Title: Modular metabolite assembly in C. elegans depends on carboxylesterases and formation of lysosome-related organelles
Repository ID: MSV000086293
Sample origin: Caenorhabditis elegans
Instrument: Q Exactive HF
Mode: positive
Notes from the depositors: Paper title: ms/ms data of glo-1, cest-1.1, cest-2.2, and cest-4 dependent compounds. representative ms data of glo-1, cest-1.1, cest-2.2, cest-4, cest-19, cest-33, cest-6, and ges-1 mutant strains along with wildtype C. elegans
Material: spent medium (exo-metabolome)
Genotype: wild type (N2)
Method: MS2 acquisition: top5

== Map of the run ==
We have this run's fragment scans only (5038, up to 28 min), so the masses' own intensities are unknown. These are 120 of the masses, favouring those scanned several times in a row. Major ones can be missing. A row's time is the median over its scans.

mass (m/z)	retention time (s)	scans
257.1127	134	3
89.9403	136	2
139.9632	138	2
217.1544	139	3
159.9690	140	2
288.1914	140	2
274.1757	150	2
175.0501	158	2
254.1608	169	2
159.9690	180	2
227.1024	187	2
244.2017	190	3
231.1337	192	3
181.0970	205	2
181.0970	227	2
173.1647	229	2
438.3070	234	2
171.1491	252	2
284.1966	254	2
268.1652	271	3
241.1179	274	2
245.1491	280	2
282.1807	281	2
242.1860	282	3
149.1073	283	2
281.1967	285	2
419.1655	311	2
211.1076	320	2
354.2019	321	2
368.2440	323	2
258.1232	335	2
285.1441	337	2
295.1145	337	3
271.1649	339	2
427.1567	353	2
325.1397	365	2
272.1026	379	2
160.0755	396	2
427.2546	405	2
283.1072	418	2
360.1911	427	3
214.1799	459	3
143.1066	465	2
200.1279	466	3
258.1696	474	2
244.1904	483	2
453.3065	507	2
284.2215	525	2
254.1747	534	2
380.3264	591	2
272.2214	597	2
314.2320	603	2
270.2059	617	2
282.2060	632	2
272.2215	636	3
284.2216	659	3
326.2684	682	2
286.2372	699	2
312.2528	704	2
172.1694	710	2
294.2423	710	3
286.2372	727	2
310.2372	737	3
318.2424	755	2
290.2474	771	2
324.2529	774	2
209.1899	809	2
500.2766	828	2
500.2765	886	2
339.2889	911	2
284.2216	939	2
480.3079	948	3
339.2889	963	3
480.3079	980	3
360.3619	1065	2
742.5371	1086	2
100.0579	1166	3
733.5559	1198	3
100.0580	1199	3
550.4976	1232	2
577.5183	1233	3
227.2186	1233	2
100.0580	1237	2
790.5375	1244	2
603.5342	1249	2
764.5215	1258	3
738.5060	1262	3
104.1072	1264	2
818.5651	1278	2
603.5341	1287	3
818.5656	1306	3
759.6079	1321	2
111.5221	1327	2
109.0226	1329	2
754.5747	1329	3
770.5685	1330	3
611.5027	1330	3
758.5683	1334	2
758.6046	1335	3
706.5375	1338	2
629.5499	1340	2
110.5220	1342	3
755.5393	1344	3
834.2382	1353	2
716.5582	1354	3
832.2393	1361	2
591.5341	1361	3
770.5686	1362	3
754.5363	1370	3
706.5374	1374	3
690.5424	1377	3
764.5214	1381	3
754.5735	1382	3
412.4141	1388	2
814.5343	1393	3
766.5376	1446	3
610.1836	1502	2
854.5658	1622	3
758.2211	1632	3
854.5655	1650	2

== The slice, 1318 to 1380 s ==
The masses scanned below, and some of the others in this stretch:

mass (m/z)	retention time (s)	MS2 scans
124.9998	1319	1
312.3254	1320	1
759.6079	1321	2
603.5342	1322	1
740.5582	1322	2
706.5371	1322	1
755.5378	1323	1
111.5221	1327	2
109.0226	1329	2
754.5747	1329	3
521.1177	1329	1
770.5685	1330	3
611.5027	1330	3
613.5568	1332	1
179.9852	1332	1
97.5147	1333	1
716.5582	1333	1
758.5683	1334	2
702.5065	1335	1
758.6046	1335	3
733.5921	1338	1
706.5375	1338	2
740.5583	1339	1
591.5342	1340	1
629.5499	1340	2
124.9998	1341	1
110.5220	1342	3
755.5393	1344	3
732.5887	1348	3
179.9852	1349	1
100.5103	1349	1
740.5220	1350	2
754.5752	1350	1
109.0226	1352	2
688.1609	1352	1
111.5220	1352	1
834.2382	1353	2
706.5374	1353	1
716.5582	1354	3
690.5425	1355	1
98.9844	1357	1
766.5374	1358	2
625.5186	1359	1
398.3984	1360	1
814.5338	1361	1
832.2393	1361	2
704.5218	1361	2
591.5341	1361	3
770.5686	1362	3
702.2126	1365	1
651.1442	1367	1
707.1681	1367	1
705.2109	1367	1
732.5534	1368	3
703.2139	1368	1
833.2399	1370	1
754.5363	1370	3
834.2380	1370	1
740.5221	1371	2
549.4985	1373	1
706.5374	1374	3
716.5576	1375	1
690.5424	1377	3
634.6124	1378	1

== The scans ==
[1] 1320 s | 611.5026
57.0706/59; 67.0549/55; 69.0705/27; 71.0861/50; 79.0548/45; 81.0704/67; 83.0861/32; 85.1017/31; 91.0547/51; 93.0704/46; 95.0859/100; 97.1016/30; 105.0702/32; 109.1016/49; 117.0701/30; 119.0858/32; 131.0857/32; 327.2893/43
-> Best ion formula, uncertain: C40H67O4+.
Annotated peaks:
- m/z 327.2893 C20H39O3+
- m/z 131.0857 C10H11+
- m/z 119.0858 C9H11+
- m/z 117.0701 C9H9+
- m/z 109.1016 C8H13+
- m/z 105.0702 C8H9+
- m/z 97.1016 C7H13+
- m/z 95.0859 C7H11+
- m/z 93.0704 C7H9+
- m/z 91.0547 C7H7+
- m/z 85.1017 C6H13+
- m/z 83.0861 C6H11+
- m/z 81.0704 C6H9+
- m/z 79.0548 C6H7+
- m/z 71.0861 C5H11+
- m/z 69.0705 C5H9+
- m/z 67.0549 C5H7+
- m/z 57.0706 C4H9+

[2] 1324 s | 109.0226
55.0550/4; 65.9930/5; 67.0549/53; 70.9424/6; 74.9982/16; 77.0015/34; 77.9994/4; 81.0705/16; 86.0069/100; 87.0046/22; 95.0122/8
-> Formula: undetermined. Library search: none.

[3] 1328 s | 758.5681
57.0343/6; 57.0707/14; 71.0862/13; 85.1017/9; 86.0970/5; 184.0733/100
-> Level 3: PC 34:2 | C42H80NO8P | [M+H]+.
Annotated peaks:
- m/z 184.0733 C5H15NO4P+
- m/z 86.0970 C5H12N+
- m/z 85.1017 C6H13+
- m/z 71.0862 C5H11+
- m/z 57.0707 C4H9+
- m/z 57.0343 C3H5O+

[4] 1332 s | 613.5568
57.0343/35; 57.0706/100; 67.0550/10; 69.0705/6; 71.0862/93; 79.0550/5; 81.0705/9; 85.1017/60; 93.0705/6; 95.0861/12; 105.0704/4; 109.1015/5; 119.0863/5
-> Fragments with one fitting formula: 109.1015 C8H13+, 95.0861 C7H11+, 93.0705 C7H9+, 85.1017 C6H13+, 81.0705 C6H9+, 71.0862 C5H11+, 69.0705 C5H9+. Formula: undetermined. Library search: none.

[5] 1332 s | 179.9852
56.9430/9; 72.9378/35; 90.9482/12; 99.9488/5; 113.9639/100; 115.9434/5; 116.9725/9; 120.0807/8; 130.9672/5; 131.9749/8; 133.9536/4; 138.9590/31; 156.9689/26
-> Reads as iron adduct ion (FeC5H6N3O+).

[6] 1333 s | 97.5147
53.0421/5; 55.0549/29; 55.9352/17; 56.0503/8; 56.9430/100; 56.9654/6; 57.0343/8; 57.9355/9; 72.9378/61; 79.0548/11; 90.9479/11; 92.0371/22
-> Formula: undetermined. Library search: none.

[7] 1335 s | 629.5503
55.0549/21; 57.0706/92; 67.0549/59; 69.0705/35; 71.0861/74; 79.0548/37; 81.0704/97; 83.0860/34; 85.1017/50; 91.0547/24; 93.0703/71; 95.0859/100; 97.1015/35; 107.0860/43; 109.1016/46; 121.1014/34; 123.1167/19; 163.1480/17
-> Best ion formula, uncertain: C41H73O4+.
Annotated peaks:
- m/z 163.1480 C12H19+
- m/z 123.1167 C9H15+
- m/z 121.1014 C9H13+
- m/z 109.1016 C8H13+
- m/z 107.0860 C8H11+
- m/z 97.1015 C7H13+
- m/z 95.0859 C7H11+
- m/z 93.0703 C7H9+
- m/z 91.0547 C7H7+
- m/z 85.1017 C6H13+
- m/z 83.0860 C6H11+
- m/z 81.0704 C6H9+
- m/z 79.0548 C6H7+
- m/z 71.0861 C5H11+
- m/z 69.0705 C5H9+
- m/z 67.0549 C5H7+
- m/z 57.0706 C4H9+
- m/z 55.0549 C4H7+

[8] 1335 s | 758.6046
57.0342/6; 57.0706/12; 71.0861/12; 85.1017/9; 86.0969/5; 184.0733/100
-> Best ion formula, uncertain: C43H85NO7P+. Class: Glycerophospholipids.
Annotated peaks:
- m/z 184.0733 C5H15NO4P+
- m/z 86.0969 C5H12N+
- m/z 85.1017 C6H13+
- m/z 71.0861 C5H11+
- m/z 57.0706 C4H9+
- m/z 57.0342 C3H5O+

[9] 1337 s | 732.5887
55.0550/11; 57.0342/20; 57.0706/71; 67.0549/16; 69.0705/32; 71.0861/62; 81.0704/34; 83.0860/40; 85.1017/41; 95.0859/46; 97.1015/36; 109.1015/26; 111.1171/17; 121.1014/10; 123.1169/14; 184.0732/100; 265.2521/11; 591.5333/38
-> [M+H]+ of PC O-33:1, C41H82NO7P (rule-based lipid annotation). Only the total of carbons and double bonds is known.
Annotated peaks:
- m/z 184.0732 C5H15NO4P+
- m/z 123.1169 C9H15+
- m/z 121.1014 C9H13+
- m/z 111.1171 C8H15+
- m/z 109.1015 C8H13+
- m/z 97.1015 C7H13+
- m/z 95.0859 C7H11+
- m/z 85.1017 C6H13+
- m/z 83.0860 C6H11+
- m/z 81.0704 C6H9+
- m/z 71.0861 C5H11+
- m/z 69.0705 C5H9+
- m/z 67.0549 C5H7+
- m/z 57.0706 C4H9+
- m/z 57.0342 C3H5O+
- m/z 55.0550 C4H7+

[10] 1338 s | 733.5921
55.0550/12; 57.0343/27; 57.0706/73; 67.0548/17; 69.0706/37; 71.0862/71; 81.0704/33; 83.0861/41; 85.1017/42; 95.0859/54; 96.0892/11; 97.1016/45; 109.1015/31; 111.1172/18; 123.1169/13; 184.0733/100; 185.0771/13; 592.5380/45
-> Best ion formula, uncertain: C41H83NO7P+. What was isolated is the M+1 isotope of that ion.

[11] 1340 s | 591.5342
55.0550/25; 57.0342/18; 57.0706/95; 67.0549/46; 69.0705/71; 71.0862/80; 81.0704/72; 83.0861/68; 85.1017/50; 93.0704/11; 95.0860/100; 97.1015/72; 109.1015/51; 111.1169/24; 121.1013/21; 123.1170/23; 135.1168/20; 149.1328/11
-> Ion formula C38H71O4+; adduct and structure open. Class: Glycerolipids.
Annotated peaks:
- m/z 149.1328 C11H17+
- m/z 135.1168 C10H15+
- m/z 123.1170 C9H15+
- m/z 121.1013 C9H13+
- m/z 111.1169 C8H15+
- m/z 109.1015 C8H13+
- m/z 97.1015 C7H13+
- m/z 95.0860 C7H11+
- m/z 93.0704 C7H9+
- m/z 85.1017 C6H13+
- m/z 83.0861 C6H11+
- m/z 81.0704 C6H9+
- m/z 71.0862 C5H11+
- m/z 69.0705 C5H9+
- m/z 67.0549 C5H7+
- m/z 57.0706 C4H9+
- m/z 57.0342 C3H5O+
- m/z 55.0550 C4H7+

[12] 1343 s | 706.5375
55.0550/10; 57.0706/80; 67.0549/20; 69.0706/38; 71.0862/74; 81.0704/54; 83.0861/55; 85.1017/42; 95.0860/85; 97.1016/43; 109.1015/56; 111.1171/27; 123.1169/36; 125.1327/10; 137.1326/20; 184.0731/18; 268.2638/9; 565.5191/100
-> Ion formula C38H77NO8P+; adduct and structure open.
Annotated peaks:
- m/z 565.5191 C36H69O4+
- m/z 268.2638 C17H34NO+
- m/z 184.0731 C5H15NO4P+
- m/z 137.1326 C10H17+
- m/z 125.1327 C9H17+
- m/z 123.1169 C9H15+
- m/z 111.1171 C8H15+
- m/z 109.1015 C8H13+
- m/z 97.1016 C7H13+
- m/z 95.0860 C7H11+
- m/z 85.1017 C6H13+
- m/z 83.0861 C6H11+
- m/z 81.0704 C6H9+
- m/z 71.0862 C5H11+
- m/z 69.0706 C5H9+
- m/z 67.0549 C5H7+
- m/z 57.0706 C4H9+
- m/z 55.0550 C4H7+

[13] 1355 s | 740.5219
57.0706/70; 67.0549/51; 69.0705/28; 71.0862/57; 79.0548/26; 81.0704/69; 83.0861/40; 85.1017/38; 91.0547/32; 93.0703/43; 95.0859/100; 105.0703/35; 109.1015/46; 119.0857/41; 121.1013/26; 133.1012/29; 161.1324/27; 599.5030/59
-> Fragments are those of a phosphatidylethanolamine. Mass fits PE 36:4, C41H74NO8P, as [M+H]+.
Annotated peaks:
- m/z 161.1324 C12H17+
- m/z 133.1012 C10H13+
- m/z 121.1013 C9H13+
- m/z 119.0857 C9H11+
- m/z 109.1015 C8H13+
- m/z 105.0703 C8H9+
- m/z 95.0859 C7H11+
- m/z 93.0703 C7H9+
- m/z 91.0547 C7H7+
- m/z 85.1017 C6H13+
- m/z 83.0861 C6H11+
- m/z 81.0704 C6H9+
- m/z 79.0548 C6H7+
- m/z 71.0862 C5H11+
- m/z 69.0705 C5H9+
- m/z 67.0549 C5H7+
- m/z 57.0706 C4H9+

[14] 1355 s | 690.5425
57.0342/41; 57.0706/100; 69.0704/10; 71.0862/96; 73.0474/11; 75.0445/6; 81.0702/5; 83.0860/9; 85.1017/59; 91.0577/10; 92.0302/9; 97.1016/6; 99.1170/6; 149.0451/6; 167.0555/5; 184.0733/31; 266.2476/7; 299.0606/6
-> Likely the lipid PE O-33:1 (C38H76NO7P, [M+H]+).
Annotated peaks:
- m/z 184.0733 C5H15NO4P+
- m/z 99.1170 C7H15+
- m/z 97.1016 C7H13+
- m/z 85.1017 C6H13+
- m/z 83.0860 C6H11+
- m/z 81.0702 C6H9+
- m/z 75.0445 C3H7O2+
- m/z 71.0862 C5H11+
- m/z 69.0704 C5H9+
- m/z 57.0706 C4H9+
- m/z 57.0342 C3H5O+

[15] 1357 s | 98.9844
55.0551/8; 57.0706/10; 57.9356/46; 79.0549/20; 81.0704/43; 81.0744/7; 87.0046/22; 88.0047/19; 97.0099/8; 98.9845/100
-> Ion formula H4O4P+; adduct and structure open. Possibly formed in the source.

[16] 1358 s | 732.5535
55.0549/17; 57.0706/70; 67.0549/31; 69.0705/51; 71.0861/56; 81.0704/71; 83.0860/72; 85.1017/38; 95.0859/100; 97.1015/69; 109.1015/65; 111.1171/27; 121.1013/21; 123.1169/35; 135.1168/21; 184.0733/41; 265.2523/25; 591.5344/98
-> Ion formula C40H79NO8P+; adduct and structure open. Class: Glycerophospholipids.
Annotated peaks:
- m/z 184.0733 C5H15NO4P+
- m/z 135.1168 C10H15+
- m/z 123.1169 C9H15+
- m/z 121.1013 C9H13+
- m/z 111.1171 C8H15+
- m/z 109.1015 C8H13+
- m/z 97.1015 C7H13+
- m/z 95.0859 C7H11+
- m/z 85.1017 C6H13+
- m/z 83.0860 C6H11+
- m/z 81.0704 C6H9+
- m/z 71.0861 C5H11+
- m/z 69.0705 C5H9+
- m/z 67.0549 C5H7+
- m/z 57.0706 C4H9+
- m/z 55.0549 C4H7+

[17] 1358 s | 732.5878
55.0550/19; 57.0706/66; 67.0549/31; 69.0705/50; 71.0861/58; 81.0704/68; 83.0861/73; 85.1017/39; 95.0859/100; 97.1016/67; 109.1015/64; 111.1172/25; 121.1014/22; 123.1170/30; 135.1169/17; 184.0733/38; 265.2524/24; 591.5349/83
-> Fragments with one fitting formula: 135.1169 C10H15+, 123.1170 C9H15+, 121.1014 C9H13+, 111.1172 C8H15+, 109.1015 C8H13+, 97.1016 C7H13+, 95.0859 C7H11+, 85.1017 C6H13+, 83.0861 C6H11+, 81.0704 C6H9+, 71.0861 C5H11+, 69.0705 C5H9+, 67.0549 C5H7+. Formula candidates: C41H83NO7P+ 0.38; C43H78N3O6+ 0.08. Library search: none.

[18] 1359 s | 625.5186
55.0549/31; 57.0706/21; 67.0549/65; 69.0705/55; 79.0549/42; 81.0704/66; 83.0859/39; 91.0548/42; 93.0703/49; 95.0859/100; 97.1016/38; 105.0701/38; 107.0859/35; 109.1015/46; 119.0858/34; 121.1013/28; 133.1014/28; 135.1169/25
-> C41H69O4+; most likely C41H70O5 as [M+H-H2O]+. No structure assigned. Class: Glycerolipids.
Annotated peaks:
- m/z 135.1169 C10H15+
- m/z 133.1014 C10H13+
- m/z 121.1013 C9H13+
- m/z 119.0858 C9H11+
- m/z 109.1015 C8H13+
- m/z 107.0859 C8H11+
- m/z 105.0701 C8H9+
- m/z 97.1016 C7H13+
- m/z 95.0859 C7H11+
- m/z 93.0703 C7H9+
- m/z 91.0548 C7H7+
- m/z 83.0859 C6H11+
- m/z 81.0704 C6H9+
- m/z 79.0549 C6H7+
- m/z 69.0705 C5H9+
- m/z 67.0549 C5H7+
- m/z 57.0706 C4H9+
- m/z 55.0549 C4H7+

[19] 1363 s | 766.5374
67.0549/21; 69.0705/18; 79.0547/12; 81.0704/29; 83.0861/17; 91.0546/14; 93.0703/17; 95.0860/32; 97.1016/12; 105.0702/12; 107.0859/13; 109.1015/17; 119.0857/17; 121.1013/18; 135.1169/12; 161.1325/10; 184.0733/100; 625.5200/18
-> Ion formula C43H77NO8P+; adduct and structure open. Class: Glycerophospholipids.
Annotated peaks:
- m/z 625.5200 C41H69O4+
- m/z 184.0733 C5H15NO4P+
- m/z 161.1325 C12H17+
- m/z 135.1169 C10H15+
- m/z 121.1013 C9H13+
- m/z 119.0857 C9H11+
- m/z 109.1015 C8H13+
- m/z 107.0859 C8H11+
- m/z 105.0702 C8H9+
- m/z 97.1016 C7H13+
- m/z 95.0860 C7H11+
- m/z 93.0703 C7H9+
- m/z 91.0546 C7H7+
- m/z 83.0861 C6H11+
- m/z 81.0704 C6H9+
- m/z 79.0547 C6H7+
- m/z 69.0705 C5H9+
- m/z 67.0549 C5H7+

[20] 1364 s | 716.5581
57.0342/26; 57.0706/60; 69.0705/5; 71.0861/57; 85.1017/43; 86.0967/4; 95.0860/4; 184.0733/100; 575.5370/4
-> Level 3: PC O-32:2 | C40H78NO7P | [M+H]+. Only the total of carbons and double bonds is known.
Annotated peaks:
- m/z 184.0733 C5H15NO4P+
- m/z 95.0860 C7H11+
- m/z 86.0967 C5H12N+
- m/z 85.1017 C6H13+
- m/z 71.0861 C5H11+
- m/z 69.0705 C5H9+
- m/z 57.0706 C4H9+
- m/z 57.0342 C3H5O+

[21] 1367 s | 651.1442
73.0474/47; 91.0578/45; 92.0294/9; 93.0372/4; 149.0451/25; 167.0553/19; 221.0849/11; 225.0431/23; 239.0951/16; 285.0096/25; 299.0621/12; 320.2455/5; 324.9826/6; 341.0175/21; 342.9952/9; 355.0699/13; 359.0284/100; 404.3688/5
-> Likely siloxane background ion.

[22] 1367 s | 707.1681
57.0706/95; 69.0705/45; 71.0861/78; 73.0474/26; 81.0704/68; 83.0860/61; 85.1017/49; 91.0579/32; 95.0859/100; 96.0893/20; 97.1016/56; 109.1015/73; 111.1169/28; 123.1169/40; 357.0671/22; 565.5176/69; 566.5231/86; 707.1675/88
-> Fragments with one fitting formula: 123.1169 C9H15+, 111.1169 C8H15+, 109.1015 C8H13+, 97.1016 C7H13+, 95.0859 C7H11+, 85.1017 C6H13+, 83.0860 C6H11+, 81.0704 C6H9+, 71.0861 C5H11+, 69.0705 C5H9+. Formula: undetermined. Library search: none.

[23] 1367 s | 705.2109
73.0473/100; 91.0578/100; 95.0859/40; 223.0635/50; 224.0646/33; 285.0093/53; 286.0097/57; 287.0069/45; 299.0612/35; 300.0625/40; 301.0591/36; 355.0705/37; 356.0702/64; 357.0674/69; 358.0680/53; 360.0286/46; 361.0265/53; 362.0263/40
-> Fragments with one fitting formula: 95.0859 C7H11+. Formula: undetermined. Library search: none.

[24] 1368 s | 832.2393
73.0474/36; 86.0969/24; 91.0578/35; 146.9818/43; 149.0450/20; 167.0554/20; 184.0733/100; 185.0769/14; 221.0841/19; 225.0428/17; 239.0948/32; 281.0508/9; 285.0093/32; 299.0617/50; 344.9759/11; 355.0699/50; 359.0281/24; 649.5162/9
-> Likely siloxane background ion.

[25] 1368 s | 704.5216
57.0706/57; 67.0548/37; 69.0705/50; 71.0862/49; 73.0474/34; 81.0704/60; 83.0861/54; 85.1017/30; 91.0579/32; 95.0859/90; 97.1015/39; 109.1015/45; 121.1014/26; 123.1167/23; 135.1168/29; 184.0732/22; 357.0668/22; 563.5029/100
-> Ion formula C38H75NO8P+; adduct and structure open.
Annotated peaks:
- m/z 184.0732 C5H15NO4P+
- m/z 135.1168 C10H15+
- m/z 123.1167 C9H15+
- m/z 121.1014 C9H13+
- m/z 109.1015 C8H13+
- m/z 97.1015 C7H13+
- m/z 95.0859 C7H11+
- m/z 85.1017 C6H13+
- m/z 83.0861 C6H11+
- m/z 81.0704 C6H9+
- m/z 71.0862 C5H11+
- m/z 69.0705 C5H9+
- m/z 67.0548 C5H7+
- m/z 57.0706 C4H9+

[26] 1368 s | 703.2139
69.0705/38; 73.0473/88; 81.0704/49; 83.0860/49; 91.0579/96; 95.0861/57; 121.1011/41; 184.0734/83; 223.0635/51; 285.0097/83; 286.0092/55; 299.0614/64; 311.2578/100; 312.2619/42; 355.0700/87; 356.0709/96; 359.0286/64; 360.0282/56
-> Fragments with one fitting formula: 121.1011 C9H13+, 95.0861 C7H11+, 83.0860 C6H11+, 81.0704 C6H9+, 69.0705 C5H9+. Formula: undetermined. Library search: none.

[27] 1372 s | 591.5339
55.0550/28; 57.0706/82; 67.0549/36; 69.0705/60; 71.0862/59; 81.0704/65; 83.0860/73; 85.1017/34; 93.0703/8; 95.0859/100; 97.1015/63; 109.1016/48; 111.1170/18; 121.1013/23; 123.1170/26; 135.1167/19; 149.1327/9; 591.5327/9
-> C38H71O4+; most likely C38H72O5 as [M+H-H2O]+. No structure assigned. Class: Glycerolipids.
Annotated peaks:
- m/z 591.5327 precursor
- m/z 149.1327 C11H17+
- m/z 135.1167 C10H15+
- m/z 123.1170 C9H15+
- m/z 121.1013 C9H13+
- m/z 111.1170 C8H15+
- m/z 109.1016 C8H13+
- m/z 97.1015 C7H13+
- m/z 95.0859 C7H11+
- m/z 93.0703 C7H9+
- m/z 85.1017 C6H13+
- m/z 83.0860 C6H11+
- m/z 81.0704 C6H9+
- m/z 71.0862 C5H11+
- m/z 69.0705 C5H9+
- m/z 67.0549 C5H7+
- m/z 57.0706 C4H9+
- m/z 55.0550 C4H7+

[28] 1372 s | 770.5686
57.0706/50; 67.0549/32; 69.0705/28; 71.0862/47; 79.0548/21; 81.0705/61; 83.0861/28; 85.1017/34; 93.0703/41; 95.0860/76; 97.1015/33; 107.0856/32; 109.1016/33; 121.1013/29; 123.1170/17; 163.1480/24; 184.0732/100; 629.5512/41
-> Ion formula C43H81NO8P+; adduct and structure open. Class: Glycerophospholipids.
Annotated peaks:
- m/z 629.5512 C41H73O4+
- m/z 184.0732 C5H15NO4P+
- m/z 163.1480 C12H19+
- m/z 123.1170 C9H15+
- m/z 121.1013 C9H13+
- m/z 109.1016 C8H13+
- m/z 107.0856 C8H11+
- m/z 97.1015 C7H13+
- m/z 95.0860 C7H11+
- m/z 93.0703 C7H9+
- m/z 85.1017 C6H13+
- m/z 83.0861 C6H11+
- m/z 81.0705 C6H9+
- m/z 79.0548 C6H7+
- m/z 71.0862 C5H11+
- m/z 69.0705 C5H9+
- m/z 67.0549 C5H7+
- m/z 57.0706 C4H9+

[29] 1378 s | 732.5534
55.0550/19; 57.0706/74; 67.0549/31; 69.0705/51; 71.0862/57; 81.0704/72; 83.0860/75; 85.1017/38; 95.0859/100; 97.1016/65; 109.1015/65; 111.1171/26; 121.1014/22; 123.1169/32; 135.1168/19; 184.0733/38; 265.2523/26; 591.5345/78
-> Ion formula C40H79NO8P+; adduct and structure open. Class: Glycerophospholipids.
Annotated peaks:
- m/z 591.5345 C38H71O4+
- m/z 184.0733 C5H15NO4P+
- m/z 135.1168 C10H15+
- m/z 123.1169 C9H15+
- m/z 121.1014 C9H13+
- m/z 111.1171 C8H15+
- m/z 109.1015 C8H13+
- m/z 97.1016 C7H13+
- m/z 95.0859 C7H11+
- m/z 85.1017 C6H13+
- m/z 83.0860 C6H11+
- m/z 81.0704 C6H9+
- m/z 71.0862 C5H11+
- m/z 69.0705 C5H9+
- m/z 67.0549 C5H7+
- m/z 57.0706 C4H9+
- m/z 55.0550 C4H7+

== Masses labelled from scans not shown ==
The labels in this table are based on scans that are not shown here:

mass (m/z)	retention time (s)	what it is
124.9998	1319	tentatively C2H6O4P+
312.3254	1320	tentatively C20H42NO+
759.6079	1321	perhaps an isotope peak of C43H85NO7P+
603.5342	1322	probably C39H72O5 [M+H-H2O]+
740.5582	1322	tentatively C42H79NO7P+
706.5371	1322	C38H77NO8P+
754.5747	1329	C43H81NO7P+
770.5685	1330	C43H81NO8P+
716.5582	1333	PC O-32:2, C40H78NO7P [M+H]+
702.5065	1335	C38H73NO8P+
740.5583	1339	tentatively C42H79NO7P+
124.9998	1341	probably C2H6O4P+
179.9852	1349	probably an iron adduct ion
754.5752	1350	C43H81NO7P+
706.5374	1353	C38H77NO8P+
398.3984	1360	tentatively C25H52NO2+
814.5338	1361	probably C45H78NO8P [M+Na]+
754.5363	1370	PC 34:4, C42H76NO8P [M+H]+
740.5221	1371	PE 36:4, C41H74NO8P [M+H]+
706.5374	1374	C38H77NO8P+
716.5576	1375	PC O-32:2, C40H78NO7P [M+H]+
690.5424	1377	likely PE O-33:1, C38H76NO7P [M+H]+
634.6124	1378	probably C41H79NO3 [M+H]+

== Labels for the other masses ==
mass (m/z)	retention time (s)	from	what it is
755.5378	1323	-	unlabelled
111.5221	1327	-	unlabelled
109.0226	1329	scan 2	unlabelled
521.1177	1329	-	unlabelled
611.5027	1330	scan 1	tentatively C40H67O4+
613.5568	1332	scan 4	unlabelled
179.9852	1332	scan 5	probably an iron adduct ion
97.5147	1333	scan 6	unlabelled
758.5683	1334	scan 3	PC 34:2, C42H80NO8P [M+H]+
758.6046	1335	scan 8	tentatively C43H85NO7P+
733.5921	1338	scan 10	perhaps an isotope peak of C41H83NO7P+
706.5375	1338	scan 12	C38H77NO8P+
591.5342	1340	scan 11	C38H71O4+
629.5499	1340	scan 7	tentatively C41H73O4+
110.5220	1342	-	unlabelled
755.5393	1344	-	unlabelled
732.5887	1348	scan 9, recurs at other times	PC O-33:1, C41H82NO7P [M+H]+ (perhaps background, or a peak's tail)
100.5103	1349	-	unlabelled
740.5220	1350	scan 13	PE 36:4, C41H74NO8P [M+H]+
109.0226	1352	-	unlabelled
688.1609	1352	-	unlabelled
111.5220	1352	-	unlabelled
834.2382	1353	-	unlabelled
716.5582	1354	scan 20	PC O-32:2, C40H78NO7P [M+H]+
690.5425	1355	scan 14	likely PE O-33:1, C38H76NO7P [M+H]+
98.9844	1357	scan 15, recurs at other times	probably H4O4P+ (perhaps background, or a peak's tail)
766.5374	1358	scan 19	C43H77NO8P+
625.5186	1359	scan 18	probably C41H70O5 [M+H-H2O]+
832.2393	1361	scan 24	probably a siloxane background ion
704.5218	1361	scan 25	C38H75NO8P+
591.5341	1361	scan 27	probably C38H72O5 [M+H-H2O]+
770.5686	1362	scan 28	C43H81NO8P+
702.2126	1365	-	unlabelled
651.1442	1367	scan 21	probably a siloxane background ion
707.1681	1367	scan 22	unlabelled
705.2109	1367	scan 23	unlabelled
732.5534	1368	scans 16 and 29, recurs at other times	C40H79NO8P+ (perhaps background, or a peak's tail)
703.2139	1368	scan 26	unlabelled
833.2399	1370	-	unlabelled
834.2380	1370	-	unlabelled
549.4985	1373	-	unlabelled